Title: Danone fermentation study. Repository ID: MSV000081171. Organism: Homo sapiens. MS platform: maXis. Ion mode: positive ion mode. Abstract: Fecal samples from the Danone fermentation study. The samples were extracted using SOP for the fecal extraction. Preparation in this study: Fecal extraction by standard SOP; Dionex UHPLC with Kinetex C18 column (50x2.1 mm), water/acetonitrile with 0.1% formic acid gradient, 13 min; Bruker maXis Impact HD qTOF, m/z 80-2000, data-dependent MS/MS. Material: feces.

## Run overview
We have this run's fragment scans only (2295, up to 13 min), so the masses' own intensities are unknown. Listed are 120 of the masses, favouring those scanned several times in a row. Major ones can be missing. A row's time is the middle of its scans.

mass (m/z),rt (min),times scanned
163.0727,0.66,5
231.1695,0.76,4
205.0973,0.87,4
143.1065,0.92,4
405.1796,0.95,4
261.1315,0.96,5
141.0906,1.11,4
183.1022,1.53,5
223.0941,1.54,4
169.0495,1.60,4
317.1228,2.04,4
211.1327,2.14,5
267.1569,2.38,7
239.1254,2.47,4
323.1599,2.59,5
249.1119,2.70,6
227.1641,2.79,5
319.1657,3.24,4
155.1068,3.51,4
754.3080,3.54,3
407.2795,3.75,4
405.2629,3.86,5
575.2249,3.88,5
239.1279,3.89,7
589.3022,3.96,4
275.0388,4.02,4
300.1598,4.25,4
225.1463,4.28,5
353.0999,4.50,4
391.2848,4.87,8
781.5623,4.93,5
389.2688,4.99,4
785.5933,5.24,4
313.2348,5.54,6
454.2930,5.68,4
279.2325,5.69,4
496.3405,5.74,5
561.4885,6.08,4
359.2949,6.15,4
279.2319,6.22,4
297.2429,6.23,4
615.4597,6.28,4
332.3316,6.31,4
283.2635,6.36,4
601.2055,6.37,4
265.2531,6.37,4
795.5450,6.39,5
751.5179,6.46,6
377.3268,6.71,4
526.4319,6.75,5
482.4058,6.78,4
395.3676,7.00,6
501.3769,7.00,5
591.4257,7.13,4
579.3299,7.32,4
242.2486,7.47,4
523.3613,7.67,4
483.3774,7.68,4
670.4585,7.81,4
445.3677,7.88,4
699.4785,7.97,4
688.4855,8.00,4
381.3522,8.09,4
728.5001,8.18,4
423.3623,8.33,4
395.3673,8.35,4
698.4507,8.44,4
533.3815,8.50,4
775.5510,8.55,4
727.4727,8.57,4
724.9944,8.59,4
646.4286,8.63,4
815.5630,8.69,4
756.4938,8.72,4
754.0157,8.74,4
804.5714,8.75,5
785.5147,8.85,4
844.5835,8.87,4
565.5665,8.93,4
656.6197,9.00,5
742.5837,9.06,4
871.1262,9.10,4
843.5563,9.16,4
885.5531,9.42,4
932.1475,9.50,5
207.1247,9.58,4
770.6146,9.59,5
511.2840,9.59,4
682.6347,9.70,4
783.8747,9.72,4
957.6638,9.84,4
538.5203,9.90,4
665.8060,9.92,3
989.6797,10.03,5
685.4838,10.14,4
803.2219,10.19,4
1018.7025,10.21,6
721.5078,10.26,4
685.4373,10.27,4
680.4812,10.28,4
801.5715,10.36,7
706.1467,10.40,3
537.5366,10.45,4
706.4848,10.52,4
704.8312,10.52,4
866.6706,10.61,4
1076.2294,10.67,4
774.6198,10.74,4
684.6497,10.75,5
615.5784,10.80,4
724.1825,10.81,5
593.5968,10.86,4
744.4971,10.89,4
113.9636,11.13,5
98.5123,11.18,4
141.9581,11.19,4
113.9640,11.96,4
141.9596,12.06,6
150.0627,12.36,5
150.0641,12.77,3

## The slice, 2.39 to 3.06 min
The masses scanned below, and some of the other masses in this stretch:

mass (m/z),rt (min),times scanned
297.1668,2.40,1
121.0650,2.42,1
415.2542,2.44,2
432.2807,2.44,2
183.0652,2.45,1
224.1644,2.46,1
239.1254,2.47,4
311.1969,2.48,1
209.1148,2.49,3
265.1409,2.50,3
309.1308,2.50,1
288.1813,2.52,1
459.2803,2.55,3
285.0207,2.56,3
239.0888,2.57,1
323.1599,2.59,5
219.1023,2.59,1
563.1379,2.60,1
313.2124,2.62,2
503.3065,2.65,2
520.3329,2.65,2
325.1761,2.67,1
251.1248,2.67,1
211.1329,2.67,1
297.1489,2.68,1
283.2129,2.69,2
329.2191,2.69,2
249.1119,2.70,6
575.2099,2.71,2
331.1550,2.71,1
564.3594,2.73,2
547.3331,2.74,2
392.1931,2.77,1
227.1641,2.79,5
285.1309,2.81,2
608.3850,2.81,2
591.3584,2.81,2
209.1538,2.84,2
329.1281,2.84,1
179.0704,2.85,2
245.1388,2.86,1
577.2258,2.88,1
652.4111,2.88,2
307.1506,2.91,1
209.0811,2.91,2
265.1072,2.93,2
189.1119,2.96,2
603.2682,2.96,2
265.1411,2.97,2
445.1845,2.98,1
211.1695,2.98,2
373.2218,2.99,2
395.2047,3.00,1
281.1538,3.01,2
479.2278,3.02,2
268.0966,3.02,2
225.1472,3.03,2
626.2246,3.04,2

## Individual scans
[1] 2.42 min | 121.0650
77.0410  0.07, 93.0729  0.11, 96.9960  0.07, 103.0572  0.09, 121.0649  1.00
Ion formula C8H9O+; adduct and structure open.

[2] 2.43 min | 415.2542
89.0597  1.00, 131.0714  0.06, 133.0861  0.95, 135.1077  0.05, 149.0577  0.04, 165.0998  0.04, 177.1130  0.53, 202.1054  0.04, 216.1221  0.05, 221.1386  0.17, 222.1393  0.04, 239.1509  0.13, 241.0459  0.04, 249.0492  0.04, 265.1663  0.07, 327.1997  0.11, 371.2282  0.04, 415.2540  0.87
Likely Nonaethylene glycol, OCCOCCOCCOCCOCCOCCOCCOCCOCCO (C18H38O10, [M+H]+). Likely class: Organooxygen compounds.
Ranked candidates for C18H38O10 [M+H]+:
Nonaethylene glycol, OCCOCCOCCOCCOCCOCCOCCOCCOCCO: 0.82
none of these: 0.18
Peak assignments:
89.0597 = C4H9O2+ from *CCOCCO
133.0861 = C6H13O3+ from *CCOCCOCCO
177.1130 = C8H17O4+ from *CCOCCOCCOCCO
221.1386 = C10H21O5+ from *CCOCCOCCOCCOCCO
415.2540 = C18H39O10+ (precursor)

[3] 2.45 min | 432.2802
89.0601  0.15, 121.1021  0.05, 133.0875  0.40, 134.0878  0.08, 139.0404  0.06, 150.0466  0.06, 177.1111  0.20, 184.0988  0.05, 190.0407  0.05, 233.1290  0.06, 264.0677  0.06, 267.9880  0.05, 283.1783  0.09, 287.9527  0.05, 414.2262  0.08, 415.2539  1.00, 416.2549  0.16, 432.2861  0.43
Comes out with scan 2, and the two masses fit one molecule, C18H38O10, as [M+H]+ there and [M+NH4]+ here. Tentatively Nonaethylene glycol, OCCOCCOCCOCCOCCOCCOCCOCCOCCO (C18H38O10, [M+NH4]+). Another ion of the same compound would help confirm this.
Peak assignments:
89.0601 = C4H9O2+
121.1021 = C9H13+
415.2539 = C18H39O10+ loss of NH3

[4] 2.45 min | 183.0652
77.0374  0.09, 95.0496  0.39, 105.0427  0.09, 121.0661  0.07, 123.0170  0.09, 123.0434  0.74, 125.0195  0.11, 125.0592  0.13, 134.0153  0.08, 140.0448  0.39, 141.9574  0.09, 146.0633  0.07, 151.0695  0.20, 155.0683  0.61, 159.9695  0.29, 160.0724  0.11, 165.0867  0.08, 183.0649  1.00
Ion formula C9H11O4+; adduct and structure open. A better scan would help confirm this.

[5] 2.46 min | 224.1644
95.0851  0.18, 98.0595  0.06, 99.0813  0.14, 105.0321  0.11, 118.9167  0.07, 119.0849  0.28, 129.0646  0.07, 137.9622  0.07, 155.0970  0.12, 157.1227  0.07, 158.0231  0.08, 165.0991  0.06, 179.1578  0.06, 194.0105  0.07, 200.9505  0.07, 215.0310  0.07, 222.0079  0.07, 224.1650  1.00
Ion formula C13H22NO2+; adduct and structure open.

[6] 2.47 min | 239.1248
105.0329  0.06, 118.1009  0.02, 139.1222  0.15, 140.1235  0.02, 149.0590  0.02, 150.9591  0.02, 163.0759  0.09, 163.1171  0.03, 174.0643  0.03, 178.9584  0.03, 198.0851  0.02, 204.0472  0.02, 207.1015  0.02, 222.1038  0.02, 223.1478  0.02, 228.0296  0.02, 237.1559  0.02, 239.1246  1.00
Best ion formula, uncertain: C11H20NaO4+. A better scan would help confirm this.

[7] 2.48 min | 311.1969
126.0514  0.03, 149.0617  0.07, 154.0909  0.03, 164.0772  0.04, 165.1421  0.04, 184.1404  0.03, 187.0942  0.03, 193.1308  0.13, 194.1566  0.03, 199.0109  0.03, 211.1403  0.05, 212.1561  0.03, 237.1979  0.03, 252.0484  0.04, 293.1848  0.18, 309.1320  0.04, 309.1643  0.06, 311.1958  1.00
Best ion formula, uncertain: C16H27N2O4+.

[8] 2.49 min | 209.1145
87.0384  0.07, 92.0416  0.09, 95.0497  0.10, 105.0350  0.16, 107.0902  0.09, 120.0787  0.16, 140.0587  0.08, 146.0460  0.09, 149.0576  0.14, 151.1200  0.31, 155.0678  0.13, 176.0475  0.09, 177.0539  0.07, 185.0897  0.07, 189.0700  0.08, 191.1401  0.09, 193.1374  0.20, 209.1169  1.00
No confident match or formula.

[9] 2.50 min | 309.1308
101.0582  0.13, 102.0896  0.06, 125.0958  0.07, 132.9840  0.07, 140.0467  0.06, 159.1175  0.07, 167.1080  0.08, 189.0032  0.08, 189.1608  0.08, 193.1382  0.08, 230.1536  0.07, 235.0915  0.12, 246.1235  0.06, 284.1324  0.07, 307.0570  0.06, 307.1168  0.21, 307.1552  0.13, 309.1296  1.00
Best ion formula, uncertain: C14H22NaO6+. A better scan would help confirm this.

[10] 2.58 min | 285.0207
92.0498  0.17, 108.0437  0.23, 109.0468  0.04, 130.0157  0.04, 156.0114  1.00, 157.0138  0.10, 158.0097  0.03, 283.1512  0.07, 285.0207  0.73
Best structure, with high confidence: Sulfachloropyridazine, Nc1ccc(S(=O)(=O)Nc2ccc(Cl)nn2)cc1 (C10H9ClN4O2S, [M+H]+).
Ranked candidates for C10H9ClN4O2S [M+H]+:
Sulfachloropyridazine, Nc1ccc(S(=O)(=O)Nc2ccc(Cl)nn2)cc1: 0.90
Sulfaclozine, Nc1ccc(S(=O)(=O)Nc2cncc(Cl)n2)cc1: 0.04
none of these: 0.06
Peak assignments:
92.0498 = C6H6N+ from *c1ccc(N)cc1
108.0437 = C6H6NO+
156.0114 = C6H6NO2S+ from *S(=O)(=O)c1ccc(N)cc1
285.0207 = C10H10ClN4O2S+ (precursor)

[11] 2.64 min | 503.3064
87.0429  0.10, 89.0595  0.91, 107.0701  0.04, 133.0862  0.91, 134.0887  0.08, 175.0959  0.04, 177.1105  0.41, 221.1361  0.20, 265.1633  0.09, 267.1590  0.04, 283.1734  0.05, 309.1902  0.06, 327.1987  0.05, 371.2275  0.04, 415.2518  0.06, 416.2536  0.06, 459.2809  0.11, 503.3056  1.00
Best structure, with high confidence: undecaethylene glycol, OCCOCCOCCOCCOCCOCCOCCOCCOCCOCCOCCO (C22H46O12, [M+H]+). Likely class: Organooxygen compounds.
Ranked candidates for C22H46O12 [M+H]+:
undecaethylene glycol, OCCOCCOCCOCCOCCOCCOCCOCCOCCOCCOCCO: 0.94
none of these: 0.06
Peak assignments:
89.0595 = C4H9O2+ from *CCOCCO
107.0701 = C4H11O3+ from *OCCOCCO
133.0862 = C6H13O3+ from *CCOCCOCCO
175.0959 = C8H15O4+
267.1590 = C15H23O4+
309.1902 = C14H29O7+ from *CCOCCOCCOCCOCCOCCOCCO
371.2275 = C16H35O9+ from *OCCOCCOCCOCCOCCOCCOCCOCCO
459.2809 = C20H43O11+ loss of C2H4O
503.3056 = C22H47O12+ (precursor)

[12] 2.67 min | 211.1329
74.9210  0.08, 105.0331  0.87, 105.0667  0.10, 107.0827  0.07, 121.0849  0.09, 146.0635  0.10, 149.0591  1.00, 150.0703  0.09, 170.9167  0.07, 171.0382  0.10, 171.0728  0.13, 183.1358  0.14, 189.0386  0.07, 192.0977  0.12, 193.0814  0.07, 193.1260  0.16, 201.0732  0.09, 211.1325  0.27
Ion formula C12H19O3+; adduct and structure open.
Peak assignments:
105.0331 = C7H5O+
121.0849 = C5H13O3+ loss of C7H6
149.0591 = C9H9O2+
211.1325 = C12H19O3+ (precursor)

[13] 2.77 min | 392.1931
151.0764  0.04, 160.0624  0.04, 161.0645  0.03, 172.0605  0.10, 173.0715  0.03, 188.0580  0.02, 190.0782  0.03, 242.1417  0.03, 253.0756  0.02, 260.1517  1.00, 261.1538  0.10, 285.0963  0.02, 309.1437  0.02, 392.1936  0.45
C18H26N5O5+; most likely C18H25N5O5 as [M+H]+. No structure assigned.
Ranked candidates for C18H25N5O5 [M+H]+:
CCCCCC(O)c1cnc2c3ncn(C4OC(CO)C(O)C4O)c3ncn12 (in silico): 0.19
CCCCCC(O)C#Cc1nc(N)c2ncn(C3OC(CO)C(O)C3O)c2n1: 0.12
none of these: 0.69
Peak assignments:
160.0624 = C7H6N5+
172.0605 = C7H10NO4+
260.1517 = C15H20N2O2+•
392.1936 = C18H26N5O5+ (precursor)

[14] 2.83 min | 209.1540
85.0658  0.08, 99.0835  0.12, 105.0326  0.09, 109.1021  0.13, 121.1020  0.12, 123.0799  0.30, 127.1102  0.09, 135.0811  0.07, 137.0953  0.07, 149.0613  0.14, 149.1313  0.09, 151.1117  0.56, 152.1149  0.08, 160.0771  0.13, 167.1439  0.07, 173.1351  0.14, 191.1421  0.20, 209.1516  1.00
Precursor loses C2H2O to 167.1439. Small ions: 151.1117 C10H15O+. Ranked ion formulas (unconfirmed): C13H21O2+, score 0.46.

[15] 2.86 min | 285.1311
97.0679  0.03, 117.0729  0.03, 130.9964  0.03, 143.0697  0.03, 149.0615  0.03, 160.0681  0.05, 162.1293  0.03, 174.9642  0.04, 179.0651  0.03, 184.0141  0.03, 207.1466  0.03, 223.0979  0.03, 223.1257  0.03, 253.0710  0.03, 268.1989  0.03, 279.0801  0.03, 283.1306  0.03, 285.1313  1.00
Ion formula C12H22NaO6+; adduct and structure open. Another ion of the same compound would help confirm this.

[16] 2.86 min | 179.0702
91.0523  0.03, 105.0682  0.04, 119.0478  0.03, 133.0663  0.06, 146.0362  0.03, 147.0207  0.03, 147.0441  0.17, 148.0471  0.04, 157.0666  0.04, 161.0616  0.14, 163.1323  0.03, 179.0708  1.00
Ion formula C10H11O3+; adduct and structure open. A better scan would help confirm this.

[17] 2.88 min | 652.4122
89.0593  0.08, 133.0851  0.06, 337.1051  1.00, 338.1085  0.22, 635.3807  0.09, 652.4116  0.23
Best ion formula, uncertain: C28H62NO15+. A better scan would help confirm this.

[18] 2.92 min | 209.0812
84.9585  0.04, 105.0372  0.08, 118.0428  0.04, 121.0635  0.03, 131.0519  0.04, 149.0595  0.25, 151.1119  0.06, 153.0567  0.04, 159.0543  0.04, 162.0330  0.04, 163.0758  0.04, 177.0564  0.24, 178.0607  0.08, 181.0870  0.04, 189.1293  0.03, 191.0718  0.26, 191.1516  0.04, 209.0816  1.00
Ion formula C11H13O4+; adduct and structure open.

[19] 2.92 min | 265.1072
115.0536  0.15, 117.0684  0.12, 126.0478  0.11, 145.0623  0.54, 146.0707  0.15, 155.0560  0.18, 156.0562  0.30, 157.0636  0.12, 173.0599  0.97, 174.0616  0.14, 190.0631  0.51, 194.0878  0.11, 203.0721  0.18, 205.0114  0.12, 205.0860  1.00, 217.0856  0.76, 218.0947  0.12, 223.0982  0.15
Ion formula C14H17O5+; adduct and structure open. A better scan would help confirm this.
Peak assignments:
115.0536 = C9H7+
156.0562 = C11H8O+•
173.0599 = C11H9O2+ loss of C3H8O3
190.0631 = C11H10O3+•
205.0860 = C12H13O3+ loss of C2H4O2
217.0856 = C13H13O3+ loss of CH4O2

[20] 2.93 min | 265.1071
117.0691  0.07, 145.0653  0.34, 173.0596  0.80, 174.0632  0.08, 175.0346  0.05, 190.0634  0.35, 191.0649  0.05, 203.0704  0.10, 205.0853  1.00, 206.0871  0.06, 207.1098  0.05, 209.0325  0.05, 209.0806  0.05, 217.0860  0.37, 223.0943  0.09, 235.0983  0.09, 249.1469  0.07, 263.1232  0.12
Ion formula C14H17O5+; adduct and structure open.
Ranked candidates for C14H16O5 [M+H]+:
COC(=O)C=CC=Cc1cc(OC)c(O)c(OC)c1: 0.13
none of these: 0.87
Peak assignments:
117.0691 = C9H9+
145.0653 = C10H9O+
173.0596 = C11H9O2+ loss of C3H8O3
203.0704 = C12H11O3+ loss of C2H6O2
205.0853 = C12H13O3+ loss of C2H4O2
209.0806 = C11H13O4+ loss of C3H4O
217.0860 = C13H13O3+ loss of CH4O2

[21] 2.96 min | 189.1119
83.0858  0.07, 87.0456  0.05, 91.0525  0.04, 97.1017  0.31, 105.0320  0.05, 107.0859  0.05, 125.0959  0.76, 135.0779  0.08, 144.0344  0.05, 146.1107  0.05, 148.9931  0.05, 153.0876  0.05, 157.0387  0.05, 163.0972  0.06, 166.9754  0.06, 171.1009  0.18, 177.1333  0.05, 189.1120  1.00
Tentatively Azelaic acid, O=C(O)CCCCCCCC(=O)O (C9H16O4, [M+H]+). Likely class: Fatty Acyls. A better scan would help confirm this.
Ranked candidates for C9H16O4 [M+H]+:
Azelaic acid, O=C(O)CCCCCCCC(=O)O: 0.64
none of these: 0.36
Peak assignments:
83.0858 = C6H11+
97.1017 = C7H13+ loss of C2H4O4
107.0859 = C8H11+
125.0959 = C8H13O+ loss of CH2O2 + H2O
163.0972 = C7H15O4+ loss of C2H2
171.1009 = C9H15O3+ loss of H2O
189.1120 = C9H17O4+ (precursor)

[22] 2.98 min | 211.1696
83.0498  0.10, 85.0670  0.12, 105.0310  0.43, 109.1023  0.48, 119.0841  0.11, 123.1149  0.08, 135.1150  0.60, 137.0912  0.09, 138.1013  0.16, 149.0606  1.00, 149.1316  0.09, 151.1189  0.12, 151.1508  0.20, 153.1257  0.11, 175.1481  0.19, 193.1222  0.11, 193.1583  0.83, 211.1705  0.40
Ion formula C13H23O2+; adduct and structure open. A better scan would help confirm this. Much of the strong signal is not assigned to this ion.

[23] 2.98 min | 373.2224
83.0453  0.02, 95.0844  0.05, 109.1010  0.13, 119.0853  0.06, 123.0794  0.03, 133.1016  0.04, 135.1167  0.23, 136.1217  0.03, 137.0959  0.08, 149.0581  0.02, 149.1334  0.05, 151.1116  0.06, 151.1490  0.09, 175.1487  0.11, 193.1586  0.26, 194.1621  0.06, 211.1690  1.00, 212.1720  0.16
Tentatively CC1=C(CCC(C)OC2OC(CO)C(O)C(O)C2O)C(C)(C)CC(=O)C1 or a related isomer (C19H32O7, [M+H]+).
Peak assignments:
109.1010 = C8H13+
119.0853 = C9H11+
133.1016 = C10H13+
135.1167 = C10H15+
137.0959 = C9H13O+
149.1334 = C11H17+
151.1116 = C10H15O+
151.1490 = C11H19+
175.1487 = C13H19+
193.1586 = C13H21O+
211.1690 = C13H23O2+

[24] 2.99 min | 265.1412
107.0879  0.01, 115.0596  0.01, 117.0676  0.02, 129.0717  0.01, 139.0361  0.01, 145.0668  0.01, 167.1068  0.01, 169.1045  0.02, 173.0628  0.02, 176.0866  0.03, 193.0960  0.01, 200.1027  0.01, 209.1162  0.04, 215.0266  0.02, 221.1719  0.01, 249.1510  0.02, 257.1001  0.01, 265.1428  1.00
Small ions: 167.1068 C10H15O2+.

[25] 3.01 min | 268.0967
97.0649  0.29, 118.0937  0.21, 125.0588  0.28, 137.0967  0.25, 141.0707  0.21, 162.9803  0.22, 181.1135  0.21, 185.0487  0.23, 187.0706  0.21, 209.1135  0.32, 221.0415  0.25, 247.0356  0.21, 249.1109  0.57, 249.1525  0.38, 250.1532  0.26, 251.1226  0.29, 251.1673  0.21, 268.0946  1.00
Best ion formula, uncertain: C16H14NO3+. A better scan would help confirm this.

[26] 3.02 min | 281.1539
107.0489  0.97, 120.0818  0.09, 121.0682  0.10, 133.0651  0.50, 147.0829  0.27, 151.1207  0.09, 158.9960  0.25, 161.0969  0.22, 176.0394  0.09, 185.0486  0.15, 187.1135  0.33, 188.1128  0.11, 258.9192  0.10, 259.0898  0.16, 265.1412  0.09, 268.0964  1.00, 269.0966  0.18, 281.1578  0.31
Ion formula C19H21O2+; adduct and structure open. A better scan would help confirm this.

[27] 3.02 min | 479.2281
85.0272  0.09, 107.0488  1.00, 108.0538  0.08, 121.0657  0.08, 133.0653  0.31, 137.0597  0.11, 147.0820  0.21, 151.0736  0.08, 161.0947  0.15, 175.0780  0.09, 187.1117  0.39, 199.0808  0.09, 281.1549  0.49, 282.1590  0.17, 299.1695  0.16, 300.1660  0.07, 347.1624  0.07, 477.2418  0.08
C25H35O9+; most likely C25H34O9 as [M+H]+. No structure assigned. A better scan would help confirm this.
Ranked candidates for C25H34O9 [M+H]+:
OCC1OC(OC(CCc2ccc(O)cc2)CC(O)CCc2ccc(O)cc2)C(O)C(O)C1O: 0.31
OCC1OC(OC(CCc2ccc(O)cc2)C(O)CCCc2ccc(O)cc2)C(O)C(O)C1O: 0.04
OCC1OC(OC(CCCCc2ccc(O)c(O)c2)CCc2ccc(O)cc2)C(O)C(O)C1O: 0.03
none of these: 0.62
Peak assignments:
107.0488 = C7H7O+
121.0657 = C8H9O+
133.0653 = C9H9O+
137.0597 = C8H9O2+
187.1117 = C13H15O+
199.0808 = C6H15O7+
299.1695 = C12H27O8+

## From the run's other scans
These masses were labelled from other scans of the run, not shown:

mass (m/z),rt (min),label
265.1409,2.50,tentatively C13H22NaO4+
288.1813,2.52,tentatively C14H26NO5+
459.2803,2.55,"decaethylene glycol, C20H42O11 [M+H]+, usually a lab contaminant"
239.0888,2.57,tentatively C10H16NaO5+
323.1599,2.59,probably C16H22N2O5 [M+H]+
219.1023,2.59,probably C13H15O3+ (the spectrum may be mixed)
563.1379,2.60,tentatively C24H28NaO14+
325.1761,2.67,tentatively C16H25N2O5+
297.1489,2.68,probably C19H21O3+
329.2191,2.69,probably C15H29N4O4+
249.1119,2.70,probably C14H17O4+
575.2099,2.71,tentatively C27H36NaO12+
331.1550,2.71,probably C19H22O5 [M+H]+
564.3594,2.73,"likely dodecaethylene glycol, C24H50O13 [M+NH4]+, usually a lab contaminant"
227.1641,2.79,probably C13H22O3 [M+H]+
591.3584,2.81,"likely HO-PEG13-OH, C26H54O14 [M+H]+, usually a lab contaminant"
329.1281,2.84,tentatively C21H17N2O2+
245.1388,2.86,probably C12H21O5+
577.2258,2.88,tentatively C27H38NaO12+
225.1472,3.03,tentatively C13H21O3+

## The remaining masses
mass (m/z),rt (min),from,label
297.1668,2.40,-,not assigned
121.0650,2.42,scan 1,probably C8H9O+
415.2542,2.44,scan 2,"likely Nonaethylene glycol, C18H38O10 [M+H]+, usually a lab contaminant"
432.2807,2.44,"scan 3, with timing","probably [M+NH4]+ of the molecule that gives 415.2542 (likely Nonaethylene glycol), usually a lab contaminant"
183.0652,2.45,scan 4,probably C9H11O4+
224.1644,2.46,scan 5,probably C13H22NO2+
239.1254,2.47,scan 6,tentatively C11H20NaO4+
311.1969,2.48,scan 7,tentatively C16H27N2O4+
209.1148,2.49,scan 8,not assigned
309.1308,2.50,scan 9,tentatively C14H22NaO6+
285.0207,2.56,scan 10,"Sulfachloropyridazine, C10H9ClN4O2S [M+H]+, often an added standard"
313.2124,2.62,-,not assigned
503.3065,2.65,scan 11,"undecaethylene glycol, C22H46O12 [M+H]+, usually a lab contaminant"
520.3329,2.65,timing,"probably [M+NH4]+ of the molecule that gives 503.3065 (undecaethylene glycol), usually a lab contaminant"
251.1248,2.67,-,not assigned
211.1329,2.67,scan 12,C12H19O3+
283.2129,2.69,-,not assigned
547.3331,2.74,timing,"probably [M+H]+ of the molecule that gives 564.3594 (likely dodecaethylene glycol), usually a lab contaminant"
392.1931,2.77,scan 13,probably C18H25N5O5 [M+H]+
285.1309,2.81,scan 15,probably C12H22NaO6+
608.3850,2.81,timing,"probably [M+NH4]+ of the molecule that gives 591.3584 (likely HO-PEG13-OH), usually a lab contaminant"
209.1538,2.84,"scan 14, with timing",probably [M+H-H2O]+ of the molecule that gives 227.1641 (C13H22O3)
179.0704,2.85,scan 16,probably C10H11O3+
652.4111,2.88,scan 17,tentatively C28H62NO15+
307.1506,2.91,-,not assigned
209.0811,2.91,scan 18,probably C11H13O4+
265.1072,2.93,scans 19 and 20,probably C14H17O5+
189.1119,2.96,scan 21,"tentatively Azelaic acid, C9H16O4 [M+H]+"
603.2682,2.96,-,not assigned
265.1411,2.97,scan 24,not assigned
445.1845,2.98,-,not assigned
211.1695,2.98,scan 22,probably C13H23O2+ (the spectrum may be mixed)
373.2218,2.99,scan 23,"tentatively CC1=C(CCC(C)OC2OC(CO)C(O)C(O)C2O)C(C)(C)CC(=O)C1 or an isomer, C19H32O7 [M+H]+"
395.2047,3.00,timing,probably [M+Na]+ of the molecule that gives 373.2218 (C19H32O7)
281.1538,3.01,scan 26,probably C19H21O2+
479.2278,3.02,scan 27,probably C25H34O9 [M+H]+
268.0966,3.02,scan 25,tentatively C16H14NO3+
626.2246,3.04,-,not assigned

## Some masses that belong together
- At 2.44 min, 2 masses probably come from one molecule, likely Nonaethylene glycol (C18H38O10), usually a lab contaminant: 415.2542 [M+H]+ and 432.2807 [M+NH4]+.
- At 2.65 min, 2 masses probably come from one molecule, undecaethylene glycol (C22H46O12), usually a lab contaminant: 503.3065 [M+H]+ and 520.3329 [M+NH4]+.
- At 2.73 min, 2 masses probably come from one molecule, likely dodecaethylene glycol (C24H50O13), usually a lab contaminant: 564.3594 [M+NH4]+ and 547.3331 [M+H]+.
- At 2.79 min, 2 masses probably come from one molecule, C13H22O3: 227.1641 [M+H]+ and 209.1538 [M+H-H2O]+.
- At 2.81 min, 2 masses probably come from one molecule, likely HO-PEG13-OH (C26H54O14), usually a lab contaminant: 591.3584 [M+H]+ and 608.3850 [M+NH4]+.
- At 2.99 min, 2 masses probably come from one molecule, tentatively CC1=C(CCC(C)OC2OC(CO)C(O)C(O)C2O)C(C)(C)CC(=O)C1 or an isomer (C19H32O7): 373.2218 [M+H]+ and 395.2047 [M+Na]+.